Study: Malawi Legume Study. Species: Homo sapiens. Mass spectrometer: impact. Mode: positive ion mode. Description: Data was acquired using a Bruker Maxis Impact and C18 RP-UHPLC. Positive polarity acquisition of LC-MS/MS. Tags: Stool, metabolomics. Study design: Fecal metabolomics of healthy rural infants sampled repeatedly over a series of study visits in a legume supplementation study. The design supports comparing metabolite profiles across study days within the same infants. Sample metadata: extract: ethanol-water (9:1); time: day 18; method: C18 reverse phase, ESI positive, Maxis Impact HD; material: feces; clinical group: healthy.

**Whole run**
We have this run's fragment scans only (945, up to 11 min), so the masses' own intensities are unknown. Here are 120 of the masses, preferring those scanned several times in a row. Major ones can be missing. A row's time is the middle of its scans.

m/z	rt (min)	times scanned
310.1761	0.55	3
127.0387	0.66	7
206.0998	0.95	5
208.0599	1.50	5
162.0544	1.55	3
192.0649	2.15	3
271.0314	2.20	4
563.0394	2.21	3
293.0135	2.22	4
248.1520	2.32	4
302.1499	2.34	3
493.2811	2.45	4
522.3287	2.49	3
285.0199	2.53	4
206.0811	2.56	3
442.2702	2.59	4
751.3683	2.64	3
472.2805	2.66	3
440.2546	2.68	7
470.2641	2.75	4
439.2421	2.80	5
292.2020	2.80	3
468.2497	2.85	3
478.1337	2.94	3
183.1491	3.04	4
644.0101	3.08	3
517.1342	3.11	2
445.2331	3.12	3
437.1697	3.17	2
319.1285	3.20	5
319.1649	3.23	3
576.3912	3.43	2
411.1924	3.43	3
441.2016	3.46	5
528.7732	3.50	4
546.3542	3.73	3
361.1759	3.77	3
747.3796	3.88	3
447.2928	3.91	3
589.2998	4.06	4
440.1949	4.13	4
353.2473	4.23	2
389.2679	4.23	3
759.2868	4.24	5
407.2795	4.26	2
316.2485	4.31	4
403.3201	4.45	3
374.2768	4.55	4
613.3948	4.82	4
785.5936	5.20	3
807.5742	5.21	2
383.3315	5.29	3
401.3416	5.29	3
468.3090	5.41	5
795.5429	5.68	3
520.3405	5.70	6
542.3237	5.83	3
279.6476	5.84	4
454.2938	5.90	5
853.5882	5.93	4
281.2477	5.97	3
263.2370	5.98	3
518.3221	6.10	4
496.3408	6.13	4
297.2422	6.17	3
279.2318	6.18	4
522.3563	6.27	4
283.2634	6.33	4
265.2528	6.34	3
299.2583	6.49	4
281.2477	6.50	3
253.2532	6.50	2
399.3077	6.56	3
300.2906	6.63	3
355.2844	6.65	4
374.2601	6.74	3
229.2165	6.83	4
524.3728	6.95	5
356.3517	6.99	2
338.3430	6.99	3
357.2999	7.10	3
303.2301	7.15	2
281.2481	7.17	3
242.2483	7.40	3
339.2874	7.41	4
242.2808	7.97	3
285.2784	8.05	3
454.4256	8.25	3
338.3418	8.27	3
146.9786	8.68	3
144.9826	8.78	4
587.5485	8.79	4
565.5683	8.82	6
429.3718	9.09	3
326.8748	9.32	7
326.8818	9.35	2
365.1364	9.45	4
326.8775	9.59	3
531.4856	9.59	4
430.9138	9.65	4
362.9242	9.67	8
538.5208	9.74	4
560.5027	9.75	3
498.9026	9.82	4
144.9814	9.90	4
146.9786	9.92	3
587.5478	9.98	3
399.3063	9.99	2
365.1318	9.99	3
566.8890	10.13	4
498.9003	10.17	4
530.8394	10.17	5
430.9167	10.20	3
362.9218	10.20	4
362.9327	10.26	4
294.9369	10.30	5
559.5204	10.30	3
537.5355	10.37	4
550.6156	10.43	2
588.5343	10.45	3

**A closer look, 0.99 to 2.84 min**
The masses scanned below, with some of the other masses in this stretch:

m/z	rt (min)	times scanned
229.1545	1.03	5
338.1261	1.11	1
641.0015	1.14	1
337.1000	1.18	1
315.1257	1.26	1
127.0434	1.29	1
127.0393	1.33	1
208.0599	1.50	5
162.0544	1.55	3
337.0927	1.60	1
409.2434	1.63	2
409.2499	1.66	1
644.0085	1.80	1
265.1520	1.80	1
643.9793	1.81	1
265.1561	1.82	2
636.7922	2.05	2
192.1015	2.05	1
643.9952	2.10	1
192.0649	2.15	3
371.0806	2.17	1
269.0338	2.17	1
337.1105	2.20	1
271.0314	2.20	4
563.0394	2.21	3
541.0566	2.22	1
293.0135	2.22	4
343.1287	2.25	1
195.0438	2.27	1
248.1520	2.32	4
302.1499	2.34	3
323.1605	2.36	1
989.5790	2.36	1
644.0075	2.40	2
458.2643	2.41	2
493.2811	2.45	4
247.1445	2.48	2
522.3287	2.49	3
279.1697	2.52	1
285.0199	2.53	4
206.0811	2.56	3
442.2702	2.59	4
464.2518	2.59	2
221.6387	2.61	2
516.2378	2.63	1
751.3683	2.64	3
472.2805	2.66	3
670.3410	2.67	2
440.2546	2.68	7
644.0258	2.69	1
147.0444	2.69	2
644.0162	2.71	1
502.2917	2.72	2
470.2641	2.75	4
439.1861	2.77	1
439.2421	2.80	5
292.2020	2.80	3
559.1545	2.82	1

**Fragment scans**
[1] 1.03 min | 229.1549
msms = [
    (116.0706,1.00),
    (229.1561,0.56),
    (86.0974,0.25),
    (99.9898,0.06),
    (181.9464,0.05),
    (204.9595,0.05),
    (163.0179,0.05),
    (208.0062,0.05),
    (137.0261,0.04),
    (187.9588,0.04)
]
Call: C11H21N2O3+; most likely C11H20N2O3 as [M+H]+. No structure assigned. A better scan would help confirm this. Estimated probability 0.93.
Peaks:
229.1561 C11H21N2O3+ precursor
116.0706 C5H10NO2+
86.0974 C5H12N+
Candidates for C11H20N2O3 [M+H]+, with the chance of each:
0.32 Leucylproline, CC(C)CC(N)C(=O)N1CCCC1C(=O)O
0.13 H-Ile-Pro-OH, CCC(C)C(N)C(=O)N1CCCC1C(=O)O
0.55 something else

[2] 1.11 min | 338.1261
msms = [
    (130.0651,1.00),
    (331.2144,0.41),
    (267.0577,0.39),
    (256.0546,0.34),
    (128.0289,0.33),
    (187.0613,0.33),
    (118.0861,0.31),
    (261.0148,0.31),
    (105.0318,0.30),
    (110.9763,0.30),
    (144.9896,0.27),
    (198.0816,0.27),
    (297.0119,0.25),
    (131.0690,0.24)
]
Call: Tentative composition C16H20NO7+. A better scan would help confirm this.

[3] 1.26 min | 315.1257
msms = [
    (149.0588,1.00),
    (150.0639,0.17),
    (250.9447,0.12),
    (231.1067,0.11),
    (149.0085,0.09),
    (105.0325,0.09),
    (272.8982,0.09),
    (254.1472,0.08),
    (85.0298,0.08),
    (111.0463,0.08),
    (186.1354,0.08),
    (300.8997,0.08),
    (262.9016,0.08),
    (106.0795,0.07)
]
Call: [M+H]+ of C18H18O5, probably Diethylene glycol dibenzoate, O=C(OCCOCCOC(=O)c1ccccc1)c1ccccc1. A better scan would help confirm this. Estimated probability 0.83.
Peaks:
149.0588 C9H9O2+ (piece *CCOC(=O)c1ccccc1)
105.0325 C7H5O+ benzoyl
Candidates for C18H18O5 [M+H]+, with the chance of each:
0.83 Diethylene glycol dibenzoate, O=C(OCCOCCOC(=O)c1ccccc1)c1ccccc1
0.17 something else

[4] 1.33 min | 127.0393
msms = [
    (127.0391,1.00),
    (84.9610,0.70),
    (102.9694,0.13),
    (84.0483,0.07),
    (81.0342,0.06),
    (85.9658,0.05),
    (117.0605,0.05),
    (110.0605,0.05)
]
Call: Tentative composition C6H7O3+.

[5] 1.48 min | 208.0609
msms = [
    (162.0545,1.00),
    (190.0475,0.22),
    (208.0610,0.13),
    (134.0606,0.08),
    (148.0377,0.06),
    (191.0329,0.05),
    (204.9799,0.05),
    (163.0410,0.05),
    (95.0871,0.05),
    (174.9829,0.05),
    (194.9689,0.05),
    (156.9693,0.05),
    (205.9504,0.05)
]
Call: C10H10NO4+; most likely C10H9NO4 as [M+H]+. No structure assigned. A better scan would help confirm this. Estimated probability 0.91.
Peaks:
208.0610 C10H10NO4+ precursor
191.0329 C10H7O4+ (loss of NH3)
162.0545 C9H8NO2+ (loss of CH2O2)
134.0606 C8H8NO+ (loss of C2H2O3)
Candidates for C10H9NO4 [M+H]+, with the chance of each:
0.09 2-(6-hydroxy-2-oxo-1,3-dihydroindol-3-yl)acetic acid, O=C(O)CC1C(=O)Nc2cc(O)ccc21
0.04 2-(5-hydroxy-2-oxo-1,3-dihydroindol-3-yl)acetic acid, O=C(O)CC1C(=O)Nc2ccc(O)cc21 (in silico)
0.87 something else

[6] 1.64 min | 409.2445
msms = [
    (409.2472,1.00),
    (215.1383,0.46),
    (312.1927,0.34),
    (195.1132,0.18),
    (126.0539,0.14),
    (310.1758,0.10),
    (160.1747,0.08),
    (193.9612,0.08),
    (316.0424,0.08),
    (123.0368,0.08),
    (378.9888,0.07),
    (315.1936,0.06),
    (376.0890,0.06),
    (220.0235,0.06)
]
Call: Tentative composition C20H33N4O5+. Estimated probability 0.56.
Peaks:
409.2472 C20H33N4O5+ precursor
312.1927 C15H26N3O4+ (loss of C5H7NO)
310.1758 C15H24N3O4+ (loss of C5H9NO)
220.0235 C10H6NO5+
215.1383 C10H19N2O3+
195.1132 C10H15N2O2+
Candidates for C20H32N4O5 [M+H]+, with the chance of each:
0.11 CC(C)C(NC(=O)C1CCCN1C(=O)C1CCCN1C(=O)C1CCCN1)C(=O)O (in silico)
0.89 something else

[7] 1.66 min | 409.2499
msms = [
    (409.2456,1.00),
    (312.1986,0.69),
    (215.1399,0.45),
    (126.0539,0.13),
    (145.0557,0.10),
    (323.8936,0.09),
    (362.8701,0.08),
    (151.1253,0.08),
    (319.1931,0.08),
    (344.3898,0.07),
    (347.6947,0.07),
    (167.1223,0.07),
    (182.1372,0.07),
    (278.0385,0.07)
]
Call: Tentative composition C25H33N2O3+.

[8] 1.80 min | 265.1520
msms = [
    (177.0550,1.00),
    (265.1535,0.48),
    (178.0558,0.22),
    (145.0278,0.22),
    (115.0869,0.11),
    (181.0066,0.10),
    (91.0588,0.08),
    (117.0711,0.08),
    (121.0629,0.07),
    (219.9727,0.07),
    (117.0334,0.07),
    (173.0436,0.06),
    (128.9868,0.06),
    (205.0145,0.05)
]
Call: Fragments with one fitting formula: 115.0869 C5H11N2O+.

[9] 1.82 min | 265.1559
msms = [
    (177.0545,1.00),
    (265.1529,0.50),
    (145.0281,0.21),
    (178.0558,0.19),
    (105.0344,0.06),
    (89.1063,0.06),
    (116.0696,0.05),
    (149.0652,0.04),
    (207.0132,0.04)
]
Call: C14H21N2O3+; most likely C14H20N2O3 as [M+H]+. No structure assigned. A better scan would help confirm this. Estimated probability 0.85.
Peaks:
265.1529 C14H21N2O3+ precursor
177.0545 C10H9O3+ (loss of C4H12N2)
145.0281 C9H5O2+
116.0696 C5H10NO2+
105.0344 C7H5O+
89.1063 C4H13N2+
Candidates for C14H20N2O3 [M+H]+, with the chance of each:
0.16 Feruloylputrescine, COc1cc(C=CC(=O)NCCCCN)ccc1O
0.05 COc1ccc(C=CC(=O)NCCCCN)cc1O
0.79 something else

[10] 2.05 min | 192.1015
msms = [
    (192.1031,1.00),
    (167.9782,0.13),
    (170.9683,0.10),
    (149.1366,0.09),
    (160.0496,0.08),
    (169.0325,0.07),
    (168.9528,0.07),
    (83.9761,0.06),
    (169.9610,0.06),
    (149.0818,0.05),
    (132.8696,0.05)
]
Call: Tentative composition C11H14NO2+. A better scan would help confirm this.

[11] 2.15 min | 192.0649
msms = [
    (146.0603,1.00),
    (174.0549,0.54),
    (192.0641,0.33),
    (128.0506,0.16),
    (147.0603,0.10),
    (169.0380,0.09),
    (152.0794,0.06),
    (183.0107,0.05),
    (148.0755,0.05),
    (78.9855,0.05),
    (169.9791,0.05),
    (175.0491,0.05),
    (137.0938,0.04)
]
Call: Tentatively (2-oxo-2,3-dihydro-1H-indol-3-yl)acetic acid, O=C(O)CC1C(O)=Nc2ccccc21 (C10H9NO3, [M+H]+). A better scan would help confirm this. Estimated probability 0.56.
Peaks:
192.0641 C10H10NO3+ precursor
174.0549 C10H8NO2+ (loss of H2O)
148.0755 C9H10NO+ (loss of CO2)
146.0603 C9H8NO+ (loss of CH2O2)
128.0506 C9H6N+ (loss of CH2O2 + H2O)
Candidates for C10H9NO3 [M+H]+, with the chance of each:
0.56 (2-oxo-2,3-dihydro-1H-indol-3-yl)acetic acid, O=C(O)CC1C(O)=Nc2ccccc21
0.04 5-hydroxyindole-3-acetic acid, O=C(O)Cc1c[nH]c2ccc(O)cc12
0.40 something else

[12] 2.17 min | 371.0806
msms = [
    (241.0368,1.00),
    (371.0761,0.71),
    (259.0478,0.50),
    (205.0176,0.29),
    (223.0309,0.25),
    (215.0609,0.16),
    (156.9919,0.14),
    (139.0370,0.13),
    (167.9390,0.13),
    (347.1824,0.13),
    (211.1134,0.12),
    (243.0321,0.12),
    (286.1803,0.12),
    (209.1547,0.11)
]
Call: Tentative composition C19H16ClN2O4+. A better scan would help confirm this. Estimated probability 0.69.
Peaks:
371.0761 C19H16ClN2O4+ precursor
243.0321 C13H8ClN2O+
241.0368 C10H10ClN2O3+
211.1134 C15H15O+
205.0176 C10H6ClN2O+

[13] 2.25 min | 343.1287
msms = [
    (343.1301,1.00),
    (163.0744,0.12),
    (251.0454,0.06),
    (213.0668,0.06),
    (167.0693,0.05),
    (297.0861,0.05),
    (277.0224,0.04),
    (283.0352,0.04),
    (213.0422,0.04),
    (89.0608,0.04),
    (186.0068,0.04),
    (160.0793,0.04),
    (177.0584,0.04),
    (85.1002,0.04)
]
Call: Tentative composition C18H19N2O5+. A better scan would help confirm this. Estimated probability 0.72.
Peaks:
343.1301 C18H19N2O5+ precursor
297.0861 C16H13N2O4+ (loss of C2H6O)
213.0668 C12H9N2O2+
167.0693 C9H11O3+
163.0744 C10H11O2+
85.1002 C6H13+

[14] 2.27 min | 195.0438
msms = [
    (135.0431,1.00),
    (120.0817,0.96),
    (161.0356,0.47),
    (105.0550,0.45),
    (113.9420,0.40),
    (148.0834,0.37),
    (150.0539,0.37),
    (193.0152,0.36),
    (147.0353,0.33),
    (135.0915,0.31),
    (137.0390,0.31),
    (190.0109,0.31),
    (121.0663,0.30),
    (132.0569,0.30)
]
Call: Fragments with one fitting formula: 120.0817 C8H10N+, 105.0550 C4H9O3+.

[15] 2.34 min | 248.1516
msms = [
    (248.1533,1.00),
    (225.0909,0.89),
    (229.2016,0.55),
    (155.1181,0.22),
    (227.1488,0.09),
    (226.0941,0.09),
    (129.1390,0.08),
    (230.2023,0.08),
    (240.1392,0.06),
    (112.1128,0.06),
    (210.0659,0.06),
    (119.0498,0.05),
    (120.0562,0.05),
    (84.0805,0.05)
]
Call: Fragments with one fitting formula: 129.1390 C7H17N2+, 112.1128 C7H14N+, 84.0805 C5H10N+.

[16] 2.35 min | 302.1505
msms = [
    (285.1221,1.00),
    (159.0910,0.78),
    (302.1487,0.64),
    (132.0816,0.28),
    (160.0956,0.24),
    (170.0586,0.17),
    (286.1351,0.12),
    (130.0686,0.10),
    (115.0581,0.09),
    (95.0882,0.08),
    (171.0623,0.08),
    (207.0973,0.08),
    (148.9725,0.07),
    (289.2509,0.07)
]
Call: Likely trp-pro, NC(Cc1c[nH]c2ccccc12)C(=O)N1CCCC1C(=O)O or a close isomer (C16H19N3O3, [M+H]+). Estimated probability 0.74.
Peaks:
302.1487 C16H20N3O3+ precursor
285.1221 C16H17N2O3+ (loss of NH3)
159.0910 C10H11N2+
132.0816 C9H10N+
Candidates for C16H19N3O3 [M+H]+, with the chance of each:
0.45 trp-pro, NC(Cc1c[nH]c2ccccc12)C(=O)N1CCCC1C(=O)O
0.04 NC(Cc1cc2ccccc2[nH]1)C(=O)N1CCCC1C(=O)O
0.51 something else

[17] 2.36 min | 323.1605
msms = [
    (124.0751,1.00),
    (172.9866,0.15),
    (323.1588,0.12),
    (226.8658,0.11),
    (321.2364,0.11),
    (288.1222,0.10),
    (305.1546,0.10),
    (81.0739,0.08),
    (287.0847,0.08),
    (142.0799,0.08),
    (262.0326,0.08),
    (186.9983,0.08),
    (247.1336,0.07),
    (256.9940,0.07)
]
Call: Tentative composition C16H23N2O5+. Estimated probability 0.53.
Peaks:
323.1588 C16H23N2O5+ precursor
288.1222 C16H18NO4+ (loss of H2O + NH3)
247.1336 C15H19O3+ (loss of CH4N2O2)
124.0751 C7H10NO+

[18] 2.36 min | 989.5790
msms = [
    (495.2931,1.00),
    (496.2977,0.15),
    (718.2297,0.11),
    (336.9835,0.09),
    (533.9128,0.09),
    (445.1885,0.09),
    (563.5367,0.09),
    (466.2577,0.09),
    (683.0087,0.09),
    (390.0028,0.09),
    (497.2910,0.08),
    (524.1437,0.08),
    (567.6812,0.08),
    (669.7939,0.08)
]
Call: Tentative composition C56H77N8O8+. Another ion of the same compound would help confirm this. Estimated probability 0.51.

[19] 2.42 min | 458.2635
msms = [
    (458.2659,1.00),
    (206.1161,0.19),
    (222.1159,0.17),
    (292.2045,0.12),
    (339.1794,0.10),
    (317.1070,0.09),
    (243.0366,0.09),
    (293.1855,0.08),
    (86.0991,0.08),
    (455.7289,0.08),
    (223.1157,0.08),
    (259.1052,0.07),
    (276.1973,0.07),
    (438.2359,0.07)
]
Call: C25H36N3O5+; most likely C25H35N3O5 as [M+H]+. No structure assigned. A better scan would help confirm this. Estimated probability 0.74.
Peaks:
458.2659 C25H36N3O5+ precursor
293.1855 C16H25N2O3+
292.2045 C21H26N+
276.1973 C17H26NO2+
206.1161 C12H16NO2+
Candidates for C25H35N3O5 [M+H]+, with the chance of each:
0.11 O=C(CCc1ccc(O)c(O)c1)NCCCCNCCCNC(=O)CCc1cccc(O)c1 (in silico)
0.89 something else

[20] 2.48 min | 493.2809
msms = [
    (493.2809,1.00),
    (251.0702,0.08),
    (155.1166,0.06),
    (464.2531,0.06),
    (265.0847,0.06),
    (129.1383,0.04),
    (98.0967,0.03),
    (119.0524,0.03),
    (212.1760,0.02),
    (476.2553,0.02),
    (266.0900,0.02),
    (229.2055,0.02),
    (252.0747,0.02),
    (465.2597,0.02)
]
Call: Tentatively O=C1C2c3cc(ccc3OC2c2ccc(O)cc2)C2CC(O)=NCCCN1CCCCNCCCN2 or a related isomer (C28H36N4O4, [M+H]+). A better scan would help confirm this. Estimated probability 0.51.
Peaks:
493.2809 C28H37N4O4+ precursor
476.2553 C28H34N3O4+ (loss of NH3)
464.2531 C27H34N3O4+ (loss of CH3N)
251.0702 C16H11O3+
212.1760 C11H22N3O+
155.1166 C8H15N2O+
129.1383 C7H17N2+
98.0967 C6H12N+
Candidates for C28H36N4O4 [M+H]+, with the chance of each:
0.34 O=C1C2c3cc(ccc3OC2c2ccc(O)cc2)C2CC(O)=NCCCN1CCCCNCCCN2
0.10 O=C1CC2NCCCNCCCCN(CCCN1)C(=O)C1c3c(cccc32)OC1c1ccc(O)cc1
0.05 O=C1CC2NCCCNCCCCN(CCCN1)C(=O)C=Cc1ccc(O)c(c1)Oc1ccc2cc1
0.51 something else

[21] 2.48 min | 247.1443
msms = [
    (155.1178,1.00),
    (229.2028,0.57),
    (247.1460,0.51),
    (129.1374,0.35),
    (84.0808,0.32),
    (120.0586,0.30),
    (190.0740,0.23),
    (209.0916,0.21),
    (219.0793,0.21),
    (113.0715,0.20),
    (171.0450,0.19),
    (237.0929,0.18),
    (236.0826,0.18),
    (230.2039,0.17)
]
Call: Tentative composition C14H19N2O2+. A better scan would help confirm this. Some main peaks are unassigned, so the spectrum may be mixed.

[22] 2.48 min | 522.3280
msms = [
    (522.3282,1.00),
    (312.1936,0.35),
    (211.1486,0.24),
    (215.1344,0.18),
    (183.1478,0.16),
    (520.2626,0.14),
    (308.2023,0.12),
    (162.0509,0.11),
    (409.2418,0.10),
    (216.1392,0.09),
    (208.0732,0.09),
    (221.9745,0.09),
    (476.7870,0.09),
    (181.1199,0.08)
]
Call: The ion is C26H44N5O6+. A better scan would help confirm this.

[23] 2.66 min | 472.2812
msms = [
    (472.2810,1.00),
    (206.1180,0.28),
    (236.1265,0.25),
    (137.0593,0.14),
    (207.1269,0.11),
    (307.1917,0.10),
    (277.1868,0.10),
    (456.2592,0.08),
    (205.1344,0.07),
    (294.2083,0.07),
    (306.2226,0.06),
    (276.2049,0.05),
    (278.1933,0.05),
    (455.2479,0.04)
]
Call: Tentative composition C26H38N3O5+. A better scan would help confirm this. Estimated probability 0.72.
Peaks:
472.2810 C26H38N3O5+ precursor
307.1917 C18H27O4+
306.2226 C22H28N+
294.2083 C17H28NO3+
236.1265 C13H18NO3+
206.1180 C12H16NO2+
205.1344 C12H17N2O+
137.0593 C8H9O2+

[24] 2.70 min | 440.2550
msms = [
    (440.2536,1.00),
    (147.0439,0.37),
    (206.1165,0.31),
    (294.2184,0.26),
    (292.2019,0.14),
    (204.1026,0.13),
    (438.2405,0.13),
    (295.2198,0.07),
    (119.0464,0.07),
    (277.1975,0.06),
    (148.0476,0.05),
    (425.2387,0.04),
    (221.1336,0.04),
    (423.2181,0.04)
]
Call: C25H34N3O4+; most likely C25H33N3O4 as [M+H]+. No structure assigned. A better scan would help confirm this. Estimated probability 0.81.
Peaks:
440.2536 C25H34N3O4+ precursor
294.2184 C16H28N3O2+
292.2019 C16H26N3O2+
221.1336 C17H17+
206.1165 C12H16NO2+
204.1026 C12H14NO2+
147.0439 C9H7O2+
119.0464 C3H7N2O3+
Candidates for C25H33N3O4 [M+H]+, with the chance of each:
0.16 O=C(C=Cc1ccc(O)cc1)NCCCCNCCCNC(=O)CCc1ccc(O)cc1 (in silico)
0.84 something else

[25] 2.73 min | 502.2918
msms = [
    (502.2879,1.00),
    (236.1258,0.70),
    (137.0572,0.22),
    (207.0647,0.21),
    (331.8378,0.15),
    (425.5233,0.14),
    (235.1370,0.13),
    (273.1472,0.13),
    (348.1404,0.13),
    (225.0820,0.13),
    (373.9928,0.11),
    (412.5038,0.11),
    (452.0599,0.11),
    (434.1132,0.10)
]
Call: Tentative composition C27H40N3O6+. A better scan would help confirm this.

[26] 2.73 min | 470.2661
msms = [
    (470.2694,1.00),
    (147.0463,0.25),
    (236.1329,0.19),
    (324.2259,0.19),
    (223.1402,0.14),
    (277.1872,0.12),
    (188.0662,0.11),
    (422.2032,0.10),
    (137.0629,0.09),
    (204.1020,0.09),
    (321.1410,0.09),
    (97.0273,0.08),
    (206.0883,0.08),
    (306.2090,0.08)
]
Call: Tentative composition C26H36N3O5+. A better scan would help confirm this.

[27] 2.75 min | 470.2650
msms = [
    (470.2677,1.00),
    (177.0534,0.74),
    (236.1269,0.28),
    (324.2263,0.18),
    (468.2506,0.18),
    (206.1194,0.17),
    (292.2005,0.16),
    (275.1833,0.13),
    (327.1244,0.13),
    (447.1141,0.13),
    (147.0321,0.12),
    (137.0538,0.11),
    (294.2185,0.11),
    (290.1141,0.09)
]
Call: C26H36N3O5+; most likely C26H35N3O5 as [M+H]+. No structure assigned. A better scan would help confirm this. Estimated probability 0.88.
Peaks:
470.2677 C26H36N3O5+ precursor
327.1244 C19H19O5+
324.2263 C17H30N3O3+
294.2185 C16H28N3O2+
292.2005 C16H26N3O2+
290.1141 C14H16N3O4+
236.1269 C13H18NO3+

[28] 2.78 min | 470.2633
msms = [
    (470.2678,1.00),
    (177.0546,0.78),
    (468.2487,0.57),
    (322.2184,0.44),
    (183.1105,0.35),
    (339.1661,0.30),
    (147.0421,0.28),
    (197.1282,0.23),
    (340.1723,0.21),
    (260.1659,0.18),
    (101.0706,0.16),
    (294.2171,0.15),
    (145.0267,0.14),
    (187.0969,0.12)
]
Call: Tentative composition C26H36N3O5+. A better scan would help confirm this. Estimated probability 0.83.
Peaks:
470.2678 C26H36N3O5+ precursor
340.1723 C24H22NO+
322.2184 C22H28NO+
294.2171 C16H28N3O2+
260.1659 C16H22NO2+
197.1282 C10H17N2O2+
187.0969 C9H15O4+
177.0546 C10H9O3+
101.0706 C4H9N2O+

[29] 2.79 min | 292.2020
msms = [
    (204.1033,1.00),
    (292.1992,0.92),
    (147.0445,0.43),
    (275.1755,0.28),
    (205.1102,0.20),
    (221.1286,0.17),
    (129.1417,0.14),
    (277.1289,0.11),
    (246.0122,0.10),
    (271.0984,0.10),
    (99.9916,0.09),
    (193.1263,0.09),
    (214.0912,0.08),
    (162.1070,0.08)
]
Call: Tentative formulas, best first: C16H26N3O2+, score 0.82. The first would be C16H25N3O2 as [M+H]+. If C16H26N3O2+: fragment formulas: 275.1755 C16H23N2O2+, 221.1286 C12H17N2O2+, 204.1033 C12H14NO2+, 147.0445 C9H7O2+. Precursor loses NH3 to 275.1755.

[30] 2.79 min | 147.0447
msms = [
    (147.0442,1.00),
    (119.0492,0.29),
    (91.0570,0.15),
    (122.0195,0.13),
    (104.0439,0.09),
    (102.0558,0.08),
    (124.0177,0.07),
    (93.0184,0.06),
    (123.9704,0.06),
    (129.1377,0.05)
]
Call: Tentative composition C9H7O2+. A better scan would help confirm this.

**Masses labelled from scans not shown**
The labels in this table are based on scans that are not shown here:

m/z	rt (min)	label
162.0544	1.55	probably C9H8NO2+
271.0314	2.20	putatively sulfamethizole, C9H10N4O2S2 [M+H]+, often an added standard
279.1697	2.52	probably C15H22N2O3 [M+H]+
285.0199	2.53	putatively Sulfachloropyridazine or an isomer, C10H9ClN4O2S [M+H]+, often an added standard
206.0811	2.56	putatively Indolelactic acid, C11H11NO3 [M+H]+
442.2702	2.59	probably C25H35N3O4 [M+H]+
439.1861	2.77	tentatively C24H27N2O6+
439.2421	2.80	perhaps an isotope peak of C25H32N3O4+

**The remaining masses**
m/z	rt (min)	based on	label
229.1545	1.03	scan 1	probably C11H20N2O3 [M+H]+
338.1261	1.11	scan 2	tentatively C16H20NO7+
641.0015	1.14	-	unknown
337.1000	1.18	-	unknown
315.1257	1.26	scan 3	likely Diethylene glycol dibenzoate, C18H18O5 [M+H]+, usually a lab contaminant
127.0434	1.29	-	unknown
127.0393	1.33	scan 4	tentatively C6H7O3+
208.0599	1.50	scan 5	probably C10H9NO4 [M+H]+
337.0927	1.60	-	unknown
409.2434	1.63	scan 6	tentatively C20H33N4O5+
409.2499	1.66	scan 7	tentatively C25H33N2O3+
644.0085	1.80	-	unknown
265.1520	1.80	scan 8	unknown
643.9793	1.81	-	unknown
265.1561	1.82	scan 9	probably C14H20N2O3 [M+H]+
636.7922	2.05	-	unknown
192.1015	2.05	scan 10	tentatively C11H14NO2+
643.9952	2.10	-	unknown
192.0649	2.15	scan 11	tentatively (2-oxo-2,3-dihydro-1H-indol-3-yl)acetic acid, C10H9NO3 [M+H]+
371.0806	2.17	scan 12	tentatively C19H16ClN2O4+
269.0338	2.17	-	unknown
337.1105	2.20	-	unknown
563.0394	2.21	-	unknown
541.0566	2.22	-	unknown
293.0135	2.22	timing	probably [M+Na]+ of the molecule that gives 271.0314 (putatively sulfamethizole), often an added standard
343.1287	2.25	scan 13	tentatively C18H19N2O5+
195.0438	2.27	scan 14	unknown
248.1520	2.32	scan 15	unknown
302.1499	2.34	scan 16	likely trp-pro or an isomer, C16H19N3O3 [M+H]+
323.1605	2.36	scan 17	tentatively C16H23N2O5+
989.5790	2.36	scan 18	tentatively C56H77N8O8+
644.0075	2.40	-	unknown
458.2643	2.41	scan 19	probably C25H35N3O5 [M+H]+
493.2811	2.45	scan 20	tentatively O=C1C2c3cc(ccc3OC2c2ccc(O)cc2)C2CC(O)=NCCCN1CCCCNCCCN2 or an isomer, C28H36N4O4 [M+H]+
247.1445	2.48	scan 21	tentatively C14H19N2O2+ (the spectrum may be mixed)
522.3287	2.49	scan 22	probably C26H44N5O6+
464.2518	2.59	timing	probably [M+Na]+ of the molecule that gives 442.2702 (C25H35N3O4)
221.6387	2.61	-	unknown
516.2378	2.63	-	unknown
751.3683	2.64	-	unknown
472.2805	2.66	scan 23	tentatively C26H38N3O5+
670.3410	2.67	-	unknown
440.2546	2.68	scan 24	probably C25H33N3O4 [M+H]+
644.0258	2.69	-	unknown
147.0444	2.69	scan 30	tentatively C9H7O2+
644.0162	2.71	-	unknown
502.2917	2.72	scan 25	tentatively C27H40N3O6+
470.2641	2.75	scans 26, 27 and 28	probably C26H35N3O5 [M+H]+
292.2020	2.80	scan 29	unknown
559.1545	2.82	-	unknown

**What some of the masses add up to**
- At 2.20 min, 2 masses probably come from one molecule, putatively sulfamethizole (C9H10N4O2S2), often an added standard: 271.0314 [M+H]+ and 293.0135 [M+Na]+.
- At 2.59 min, 2 masses probably come from one molecule, C25H35N3O4: 442.2702 [M+H]+ and 464.2518 [M+Na]+.